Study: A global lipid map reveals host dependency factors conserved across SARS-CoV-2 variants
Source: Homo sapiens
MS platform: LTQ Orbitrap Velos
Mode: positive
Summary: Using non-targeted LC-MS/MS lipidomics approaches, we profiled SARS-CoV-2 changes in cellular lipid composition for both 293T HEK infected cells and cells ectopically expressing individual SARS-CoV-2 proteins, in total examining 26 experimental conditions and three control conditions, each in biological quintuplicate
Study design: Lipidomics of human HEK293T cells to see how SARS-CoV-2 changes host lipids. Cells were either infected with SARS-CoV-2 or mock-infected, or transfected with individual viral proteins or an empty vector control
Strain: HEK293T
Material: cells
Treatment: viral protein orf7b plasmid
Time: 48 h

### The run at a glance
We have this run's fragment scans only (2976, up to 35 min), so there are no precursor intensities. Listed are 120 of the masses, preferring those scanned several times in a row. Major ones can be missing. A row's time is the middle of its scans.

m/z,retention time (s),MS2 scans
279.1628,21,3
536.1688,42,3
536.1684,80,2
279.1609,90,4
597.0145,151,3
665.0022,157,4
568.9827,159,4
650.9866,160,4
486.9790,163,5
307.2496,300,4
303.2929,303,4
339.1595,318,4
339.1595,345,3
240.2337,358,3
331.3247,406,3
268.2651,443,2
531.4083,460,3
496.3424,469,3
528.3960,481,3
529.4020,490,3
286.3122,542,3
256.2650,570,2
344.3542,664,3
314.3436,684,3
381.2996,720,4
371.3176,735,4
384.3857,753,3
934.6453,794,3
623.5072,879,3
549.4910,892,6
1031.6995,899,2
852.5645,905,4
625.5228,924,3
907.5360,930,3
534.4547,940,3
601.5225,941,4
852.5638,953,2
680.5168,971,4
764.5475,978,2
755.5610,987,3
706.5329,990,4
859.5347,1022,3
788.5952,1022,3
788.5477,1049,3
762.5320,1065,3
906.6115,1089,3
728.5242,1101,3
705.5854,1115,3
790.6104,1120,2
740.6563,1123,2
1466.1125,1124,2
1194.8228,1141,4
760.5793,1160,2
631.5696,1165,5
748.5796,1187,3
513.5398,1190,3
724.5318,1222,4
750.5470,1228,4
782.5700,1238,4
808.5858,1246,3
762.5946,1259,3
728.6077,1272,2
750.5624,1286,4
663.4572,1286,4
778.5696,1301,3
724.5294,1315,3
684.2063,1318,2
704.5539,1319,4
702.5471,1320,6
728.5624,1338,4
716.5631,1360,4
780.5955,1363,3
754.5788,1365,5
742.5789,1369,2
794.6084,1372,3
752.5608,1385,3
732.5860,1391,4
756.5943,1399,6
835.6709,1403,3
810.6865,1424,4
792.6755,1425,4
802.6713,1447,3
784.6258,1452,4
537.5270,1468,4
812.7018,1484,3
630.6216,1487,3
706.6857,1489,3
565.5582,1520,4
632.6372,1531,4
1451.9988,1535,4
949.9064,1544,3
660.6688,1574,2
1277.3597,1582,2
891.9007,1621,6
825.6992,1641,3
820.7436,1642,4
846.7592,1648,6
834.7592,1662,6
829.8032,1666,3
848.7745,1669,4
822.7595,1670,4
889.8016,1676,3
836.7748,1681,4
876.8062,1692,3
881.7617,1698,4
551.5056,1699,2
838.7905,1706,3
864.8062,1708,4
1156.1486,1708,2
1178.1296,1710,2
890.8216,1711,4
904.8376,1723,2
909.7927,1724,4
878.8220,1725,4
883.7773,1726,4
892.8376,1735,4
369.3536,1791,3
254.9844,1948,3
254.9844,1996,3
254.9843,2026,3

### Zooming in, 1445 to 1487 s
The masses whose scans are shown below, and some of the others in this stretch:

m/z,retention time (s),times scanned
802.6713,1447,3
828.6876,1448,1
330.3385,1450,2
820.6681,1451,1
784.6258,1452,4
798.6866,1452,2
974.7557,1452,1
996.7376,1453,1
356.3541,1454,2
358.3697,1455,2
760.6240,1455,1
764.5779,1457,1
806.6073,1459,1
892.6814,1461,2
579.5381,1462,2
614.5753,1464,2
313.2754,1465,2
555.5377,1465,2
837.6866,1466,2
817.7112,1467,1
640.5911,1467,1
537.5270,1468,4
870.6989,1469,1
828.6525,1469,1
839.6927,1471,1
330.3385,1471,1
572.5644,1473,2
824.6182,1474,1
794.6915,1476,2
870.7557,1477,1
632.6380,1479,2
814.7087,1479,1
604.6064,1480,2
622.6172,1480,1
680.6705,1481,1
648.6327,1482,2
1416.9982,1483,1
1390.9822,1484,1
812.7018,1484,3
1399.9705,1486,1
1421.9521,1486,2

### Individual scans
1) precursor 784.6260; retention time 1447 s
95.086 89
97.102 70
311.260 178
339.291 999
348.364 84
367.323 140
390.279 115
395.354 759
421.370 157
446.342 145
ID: Lipid PE O-40:3 (C45H86NO7P, [M+H]+); chains and positions are not fixed.
Peak assignments:
  95.086 C7H11+
  97.102 C7H13+
  311.260 C19H35O3+
  339.291 C21H39O3+
  348.364 C24H46N+
  367.323 C23H43O3+
  390.279 C20H41NO4P+
  395.354 C25H47O3+
  421.370 C27H49O3+
  446.342 C24H49NO4P+

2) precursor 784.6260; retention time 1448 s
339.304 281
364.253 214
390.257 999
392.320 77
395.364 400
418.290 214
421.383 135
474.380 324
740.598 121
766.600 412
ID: Ion formula C45H87NO7P+; adduct and structure open. A better scan would help confirm this.

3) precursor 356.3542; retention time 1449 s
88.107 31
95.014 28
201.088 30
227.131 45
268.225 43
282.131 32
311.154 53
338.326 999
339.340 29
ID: Ion formula probably C22H46NO2+. Much of the strong signal is not assigned to this ion.

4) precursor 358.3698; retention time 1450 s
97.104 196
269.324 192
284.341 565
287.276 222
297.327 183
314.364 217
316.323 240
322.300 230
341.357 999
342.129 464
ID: Ion formula C22H48NO2+; adduct and structure open. Much of the strong signal is not assigned to this ion.

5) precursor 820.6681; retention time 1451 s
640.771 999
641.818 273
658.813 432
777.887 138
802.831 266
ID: Ion formula probably C47H91NNaO8+. This ion alone may not settle the call.

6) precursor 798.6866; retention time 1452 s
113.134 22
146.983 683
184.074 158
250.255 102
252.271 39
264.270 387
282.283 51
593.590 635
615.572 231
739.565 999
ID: HexCer 18:1;O2/23:0, C47H91NO8, [M+H]+; hexosylceramide by its class-specific fragments.
Peak assignments:
  264.270 C18H34N+
  593.590 C39H77O3+

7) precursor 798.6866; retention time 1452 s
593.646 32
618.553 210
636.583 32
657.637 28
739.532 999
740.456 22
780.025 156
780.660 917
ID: Ion formula probably C47H92NO8+. A better scan would help confirm this. Much of the strong signal is not assigned to this ion.

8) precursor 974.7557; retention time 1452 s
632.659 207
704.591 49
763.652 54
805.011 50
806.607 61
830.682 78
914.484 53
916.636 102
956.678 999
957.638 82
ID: Ion formula probably C54H104NO13+. A better scan would help confirm this. Much of the strong signal is not assigned to this ion.

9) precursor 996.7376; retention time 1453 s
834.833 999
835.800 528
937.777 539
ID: Ion formula probably C54H103NNaO13+. A better scan would help confirm this.

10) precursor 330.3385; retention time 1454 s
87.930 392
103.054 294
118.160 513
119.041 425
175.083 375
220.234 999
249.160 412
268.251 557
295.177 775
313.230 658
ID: Ion formula probably C20H44NO2+. Much of the strong signal is not assigned to this ion.

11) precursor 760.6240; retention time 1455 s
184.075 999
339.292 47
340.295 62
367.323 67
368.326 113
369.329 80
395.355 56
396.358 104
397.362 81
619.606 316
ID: Ion formula C43H87NO7P+; adduct and structure open. Likely class: Glycerophospholipids.
Peak assignments:
  184.075 C5H15NO4P+
  339.292 C21H39O3+
  367.323 C23H43O3+
  395.355 C25H47O3+
  619.606 C41H79O3+

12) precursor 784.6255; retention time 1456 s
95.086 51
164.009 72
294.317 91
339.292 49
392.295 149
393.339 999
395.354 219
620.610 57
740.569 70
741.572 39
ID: Likely formula C45H86NO7P ([M+H]+, ion C45H87NO7P+).
Peak assignments:
  95.086 C7H11+
  294.317 C20H40N+
  339.292 C21H39O3+
  392.295 C20H43NO4P+
  393.339 C25H45O3+
  395.354 C25H47O3+

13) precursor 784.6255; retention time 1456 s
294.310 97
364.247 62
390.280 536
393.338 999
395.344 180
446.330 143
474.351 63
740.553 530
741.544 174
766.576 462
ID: Ion formula C45H87NO7P+; adduct and structure open.
Peak assignments:
  390.280 C20H41NO4P+
  393.338 C25H45O3+

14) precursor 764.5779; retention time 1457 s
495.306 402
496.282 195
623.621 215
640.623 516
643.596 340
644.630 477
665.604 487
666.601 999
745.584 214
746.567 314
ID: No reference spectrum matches. Formula: undetermined. Losses from the precursor: H2O to 746.567, H3PO4 to 666.601.

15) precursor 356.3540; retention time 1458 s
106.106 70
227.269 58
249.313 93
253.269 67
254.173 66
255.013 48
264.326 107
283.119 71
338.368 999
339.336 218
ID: Ion formula probably C22H46NO2+. Much of the strong signal is not assigned to this ion.

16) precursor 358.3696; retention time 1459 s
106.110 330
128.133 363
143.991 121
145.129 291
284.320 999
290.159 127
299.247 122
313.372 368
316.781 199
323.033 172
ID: Ion formula probably C22H48NO2+. Much of the strong signal is not assigned to this ion.

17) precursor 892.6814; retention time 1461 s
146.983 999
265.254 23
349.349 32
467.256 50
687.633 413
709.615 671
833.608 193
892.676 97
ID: Likely formula C50H96NO8P ([M+Na]+, ion C50H96NNaO8P+).
Peak assignments:
  146.983 C2H5NaO4P+
  467.256 C23H41NaO6P+
  687.633 C45H83O4+
  833.608 C47H87NaO8P+
  892.676 precursor

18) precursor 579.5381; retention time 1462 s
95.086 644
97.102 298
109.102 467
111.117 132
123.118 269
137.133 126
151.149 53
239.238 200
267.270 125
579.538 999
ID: Ion formula probably C37H71O4+.
Peak assignments:
  95.086 C7H11+
  97.102 C7H13+
  109.102 C8H13+
  111.117 C8H15+
  123.118 C9H15+
  137.133 C10H17+
  151.149 C11H19+
  239.238 C16H31O+
  267.270 C18H35O+
  579.538 precursor

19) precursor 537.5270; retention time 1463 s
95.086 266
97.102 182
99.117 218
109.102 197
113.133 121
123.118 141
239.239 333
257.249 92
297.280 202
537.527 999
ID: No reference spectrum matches. Formula candidates: C35H69O3+, score 0.89. Top candidate: [M+H]+ of C35H68O3. If C35H69O3+: fragments: 297.280 C19H37O2+, 257.249 C16H33O2+, 239.239 C16H31O+, 123.118 C9H15+, 113.133 C8H17+, 109.102 C8H13+, 99.117 C7H15+, 97.102 C7H13+, 95.086 C7H11+.

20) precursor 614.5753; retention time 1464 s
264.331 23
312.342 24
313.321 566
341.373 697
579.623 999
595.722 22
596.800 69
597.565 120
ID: Ion formula probably C37H76NO5+. Much of the strong signal is not assigned to this ion.

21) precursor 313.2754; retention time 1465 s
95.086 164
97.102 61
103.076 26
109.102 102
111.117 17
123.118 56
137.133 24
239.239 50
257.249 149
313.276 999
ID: Ion formula C19H37O3+; adduct and structure open. May be an in-source fragment.
Peak assignments:
  95.086 C7H11+
  97.102 C7H13+
  103.076 C5H11O2+
  109.102 C8H13+
  111.117 C8H15+
  123.118 C9H15+
  137.133 C10H17+
  239.239 C16H31O+
  257.249 C16H33O2+
  313.276 precursor

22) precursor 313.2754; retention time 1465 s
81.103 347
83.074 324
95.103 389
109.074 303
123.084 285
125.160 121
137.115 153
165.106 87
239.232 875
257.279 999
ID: Ion formula probably C19H37O3+. A better scan would help confirm this. Much of the strong signal is not assigned to this ion.

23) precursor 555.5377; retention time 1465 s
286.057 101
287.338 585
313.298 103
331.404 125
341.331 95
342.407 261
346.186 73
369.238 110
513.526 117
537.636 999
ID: Ion formula probably C35H71O4+. This ion alone may not settle the call. Much of the strong signal is not assigned to this ion.

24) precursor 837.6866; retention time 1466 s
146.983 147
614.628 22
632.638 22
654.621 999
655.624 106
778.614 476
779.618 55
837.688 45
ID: Probably SM 42:1;O2, C47H95N2O6P, as [M+Na]+.
Peak assignments:
  146.983 C2H5NaO4P+
  778.614 C44H86NNaO6P+
  837.688 precursor

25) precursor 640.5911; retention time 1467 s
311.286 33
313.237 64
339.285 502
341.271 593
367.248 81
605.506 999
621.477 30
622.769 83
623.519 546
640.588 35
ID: Ion formula probably C39H78NO5+. Much of the strong signal is not assigned to this ion.

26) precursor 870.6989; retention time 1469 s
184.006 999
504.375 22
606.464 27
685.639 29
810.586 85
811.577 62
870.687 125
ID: Ion formula probably C50H97NO8P+. A better scan would help confirm this.

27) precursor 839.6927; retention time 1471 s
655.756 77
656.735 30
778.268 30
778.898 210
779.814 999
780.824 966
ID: Ion formula probably C47H95N2NaO6P+. The selected precursor is its M+2 isotope peak.

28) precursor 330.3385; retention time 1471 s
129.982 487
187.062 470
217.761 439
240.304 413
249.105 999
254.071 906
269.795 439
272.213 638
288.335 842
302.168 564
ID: Ion formula probably C20H44NO2+. Much of the strong signal is not assigned to this ion.

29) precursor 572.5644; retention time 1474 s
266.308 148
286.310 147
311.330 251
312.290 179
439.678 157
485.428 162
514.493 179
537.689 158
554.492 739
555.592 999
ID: Ion formula probably C35H74NO4+. A better scan would help confirm this.

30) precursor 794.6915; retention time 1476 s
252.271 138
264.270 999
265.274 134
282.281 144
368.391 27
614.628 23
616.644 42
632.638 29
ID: Likely formula C48H93NO8 ([M+H-H2O]+, ion C48H92NO7+).
Peak assignments:
  252.271 C17H34N+
  264.270 C18H34N+
  282.281 C18H36NO+
  616.644 C42H82NO+

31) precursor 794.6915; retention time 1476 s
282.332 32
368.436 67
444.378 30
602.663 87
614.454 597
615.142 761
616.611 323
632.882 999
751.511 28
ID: Ion formula probably C48H92NO7+. Much of the strong signal is not assigned to this ion.

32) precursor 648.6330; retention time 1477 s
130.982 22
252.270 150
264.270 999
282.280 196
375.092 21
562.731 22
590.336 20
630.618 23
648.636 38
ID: Level 3: Cer 18:1;O2/24:1 | C42H81NO3 | [M+H]+. Double-bond positions are not determined.
Peak assignments:
  252.270 C17H34N+
  264.270 C18H34N+
  282.280 C18H36NO+
  648.636 precursor

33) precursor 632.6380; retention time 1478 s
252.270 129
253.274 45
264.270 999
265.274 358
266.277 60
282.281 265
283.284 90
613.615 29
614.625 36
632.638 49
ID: The fragments point to ceramide: Cer 18:1;O2/24:0, C42H83NO3, [M+H-H2O]+. Double-bond positions are not determined.
Peak assignments:
  252.270 C17H34N+
  264.270 C18H34N+
  282.281 C18H36NO+
  632.638 precursor

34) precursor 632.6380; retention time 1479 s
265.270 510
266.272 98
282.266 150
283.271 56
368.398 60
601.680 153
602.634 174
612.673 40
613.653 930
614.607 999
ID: Ion formula C42H82NO2+; adduct and structure open. A better scan would help confirm this. Much of the strong signal is not assigned to this ion.

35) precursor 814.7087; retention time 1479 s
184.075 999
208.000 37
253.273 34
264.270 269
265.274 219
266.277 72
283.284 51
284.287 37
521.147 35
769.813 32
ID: Tentatively the lipid CerP 48:1;O2 (C48H96NO6P, [M+H]+).
Peak assignments:
  184.075 C5H15NO4P+
  264.270 C18H34N+

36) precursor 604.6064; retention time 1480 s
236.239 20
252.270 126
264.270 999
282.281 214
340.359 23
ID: ceramide; Cer 18:1;O2/22:0; C40H79NO3; [M+H-H2O]+. Double-bond positions are not determined.
Peak assignments:
  252.270 C17H34N+
  264.270 C18H34N+
  282.281 C18H36NO+

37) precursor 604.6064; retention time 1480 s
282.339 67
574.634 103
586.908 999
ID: Ion formula C40H78NO2+; adduct and structure open. A better scan would help confirm this. Much of the strong signal is not assigned to this ion.

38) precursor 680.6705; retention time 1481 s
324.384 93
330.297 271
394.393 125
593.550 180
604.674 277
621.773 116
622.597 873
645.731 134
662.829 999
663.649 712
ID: Likely inorganic or metal-containing ion.

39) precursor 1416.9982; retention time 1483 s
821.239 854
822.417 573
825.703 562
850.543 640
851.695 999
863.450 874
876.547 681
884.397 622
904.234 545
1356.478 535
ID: Ion formula probably C77H144NO17P2+. Much of the strong signal is not assigned to this ion.

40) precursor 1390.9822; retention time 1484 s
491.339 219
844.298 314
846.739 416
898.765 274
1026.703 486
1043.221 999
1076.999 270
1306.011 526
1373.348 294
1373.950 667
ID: Ion formula probably C75H142NO17P2+.

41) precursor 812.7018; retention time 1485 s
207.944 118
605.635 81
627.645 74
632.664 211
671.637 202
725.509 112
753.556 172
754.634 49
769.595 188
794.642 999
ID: Ion formula probably C48H94NO8+. Much of the strong signal is not assigned to this ion.

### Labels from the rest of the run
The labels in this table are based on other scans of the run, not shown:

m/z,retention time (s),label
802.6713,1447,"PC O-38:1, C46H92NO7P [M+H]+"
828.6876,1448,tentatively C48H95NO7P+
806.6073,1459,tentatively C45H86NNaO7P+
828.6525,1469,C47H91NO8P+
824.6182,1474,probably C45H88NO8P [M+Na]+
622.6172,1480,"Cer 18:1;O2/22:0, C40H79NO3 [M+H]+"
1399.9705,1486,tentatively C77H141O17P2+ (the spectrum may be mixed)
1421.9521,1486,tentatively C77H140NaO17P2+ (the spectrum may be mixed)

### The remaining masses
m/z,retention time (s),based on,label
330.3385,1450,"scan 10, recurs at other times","tentatively C20H44NO2+ (the spectrum may be mixed) (perhaps background, or a peak's tail)"
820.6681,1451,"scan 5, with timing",probably [M+Na]+ of the molecule that gives 798.6866 (HexCer 18:1;O2/23:0)
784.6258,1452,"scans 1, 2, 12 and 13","PE O-40:3, C45H86NO7P [M+H]+"
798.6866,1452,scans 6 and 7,"HexCer 18:1;O2/23:0, C47H91NO8 [M+H]+"
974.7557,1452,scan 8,tentatively C54H104NO13+ (the spectrum may be mixed)
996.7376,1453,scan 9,tentatively C54H103NNaO13+
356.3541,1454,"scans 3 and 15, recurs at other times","tentatively C22H46NO2+ (the spectrum may be mixed) (perhaps background, or a peak's tail)"
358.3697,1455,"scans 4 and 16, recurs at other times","probably C22H48NO2+ (the spectrum may be mixed) (perhaps background, or a peak's tail)"
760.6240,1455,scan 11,C43H87NO7P+
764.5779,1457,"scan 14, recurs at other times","unknown (perhaps background, or a peak's tail)"
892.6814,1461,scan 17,probably C50H96NO8P [M+Na]+
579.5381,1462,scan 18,tentatively C37H71O4+
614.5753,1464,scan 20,tentatively C37H76NO5+ (the spectrum may be mixed)
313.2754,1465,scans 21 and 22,C19H37O3+
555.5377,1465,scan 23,tentatively C35H71O4+ (the spectrum may be mixed)
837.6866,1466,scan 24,"likely SM 42:1;O2, C47H95N2O6P [M+Na]+"
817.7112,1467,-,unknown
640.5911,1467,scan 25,tentatively C39H78NO5+ (the spectrum may be mixed)
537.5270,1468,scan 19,unknown
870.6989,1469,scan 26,tentatively C50H97NO8P+
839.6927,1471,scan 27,perhaps an isotope peak of C47H95N2NaO6P+
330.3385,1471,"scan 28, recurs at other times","tentatively C20H44NO2+ (the spectrum may be mixed) (perhaps background, or a peak's tail)"
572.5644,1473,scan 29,tentatively C35H74NO4+
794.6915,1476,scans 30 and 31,probably C48H93NO8 [M+H-H2O]+
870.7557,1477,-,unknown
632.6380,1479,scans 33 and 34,"Cer 18:1;O2/24:0, C42H83NO3 [M+H-H2O]+"
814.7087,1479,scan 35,"tentatively CerP 48:1;O2, C48H96NO6P [M+H]+"
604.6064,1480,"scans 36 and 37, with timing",probably [M+H-H2O]+ of the molecule that gives 622.6172 (Cer 18:1;O2/22:0)
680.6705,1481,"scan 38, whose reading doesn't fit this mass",unknown
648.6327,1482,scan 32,"Cer 18:1;O2/24:1, C42H81NO3 [M+H]+"
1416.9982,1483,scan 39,tentatively C77H144NO17P2+ (the spectrum may be mixed)
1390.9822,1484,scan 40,tentatively C75H142NO17P2+
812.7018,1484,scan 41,tentatively C48H94NO8+ (the spectrum may be mixed)

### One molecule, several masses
- At 1452 s, 2 masses probably come from one molecule, HexCer 18:1;O2/23:0 (C47H91NO8): 798.6866 [M+H]+ and 820.6681 [M+Na]+.
- At 1480 s, 2 masses probably come from one molecule, Cer 18:1;O2/22:0 (C40H79NO3): 622.6172 [M+H]+ and 604.6064 [M+H-H2O]+.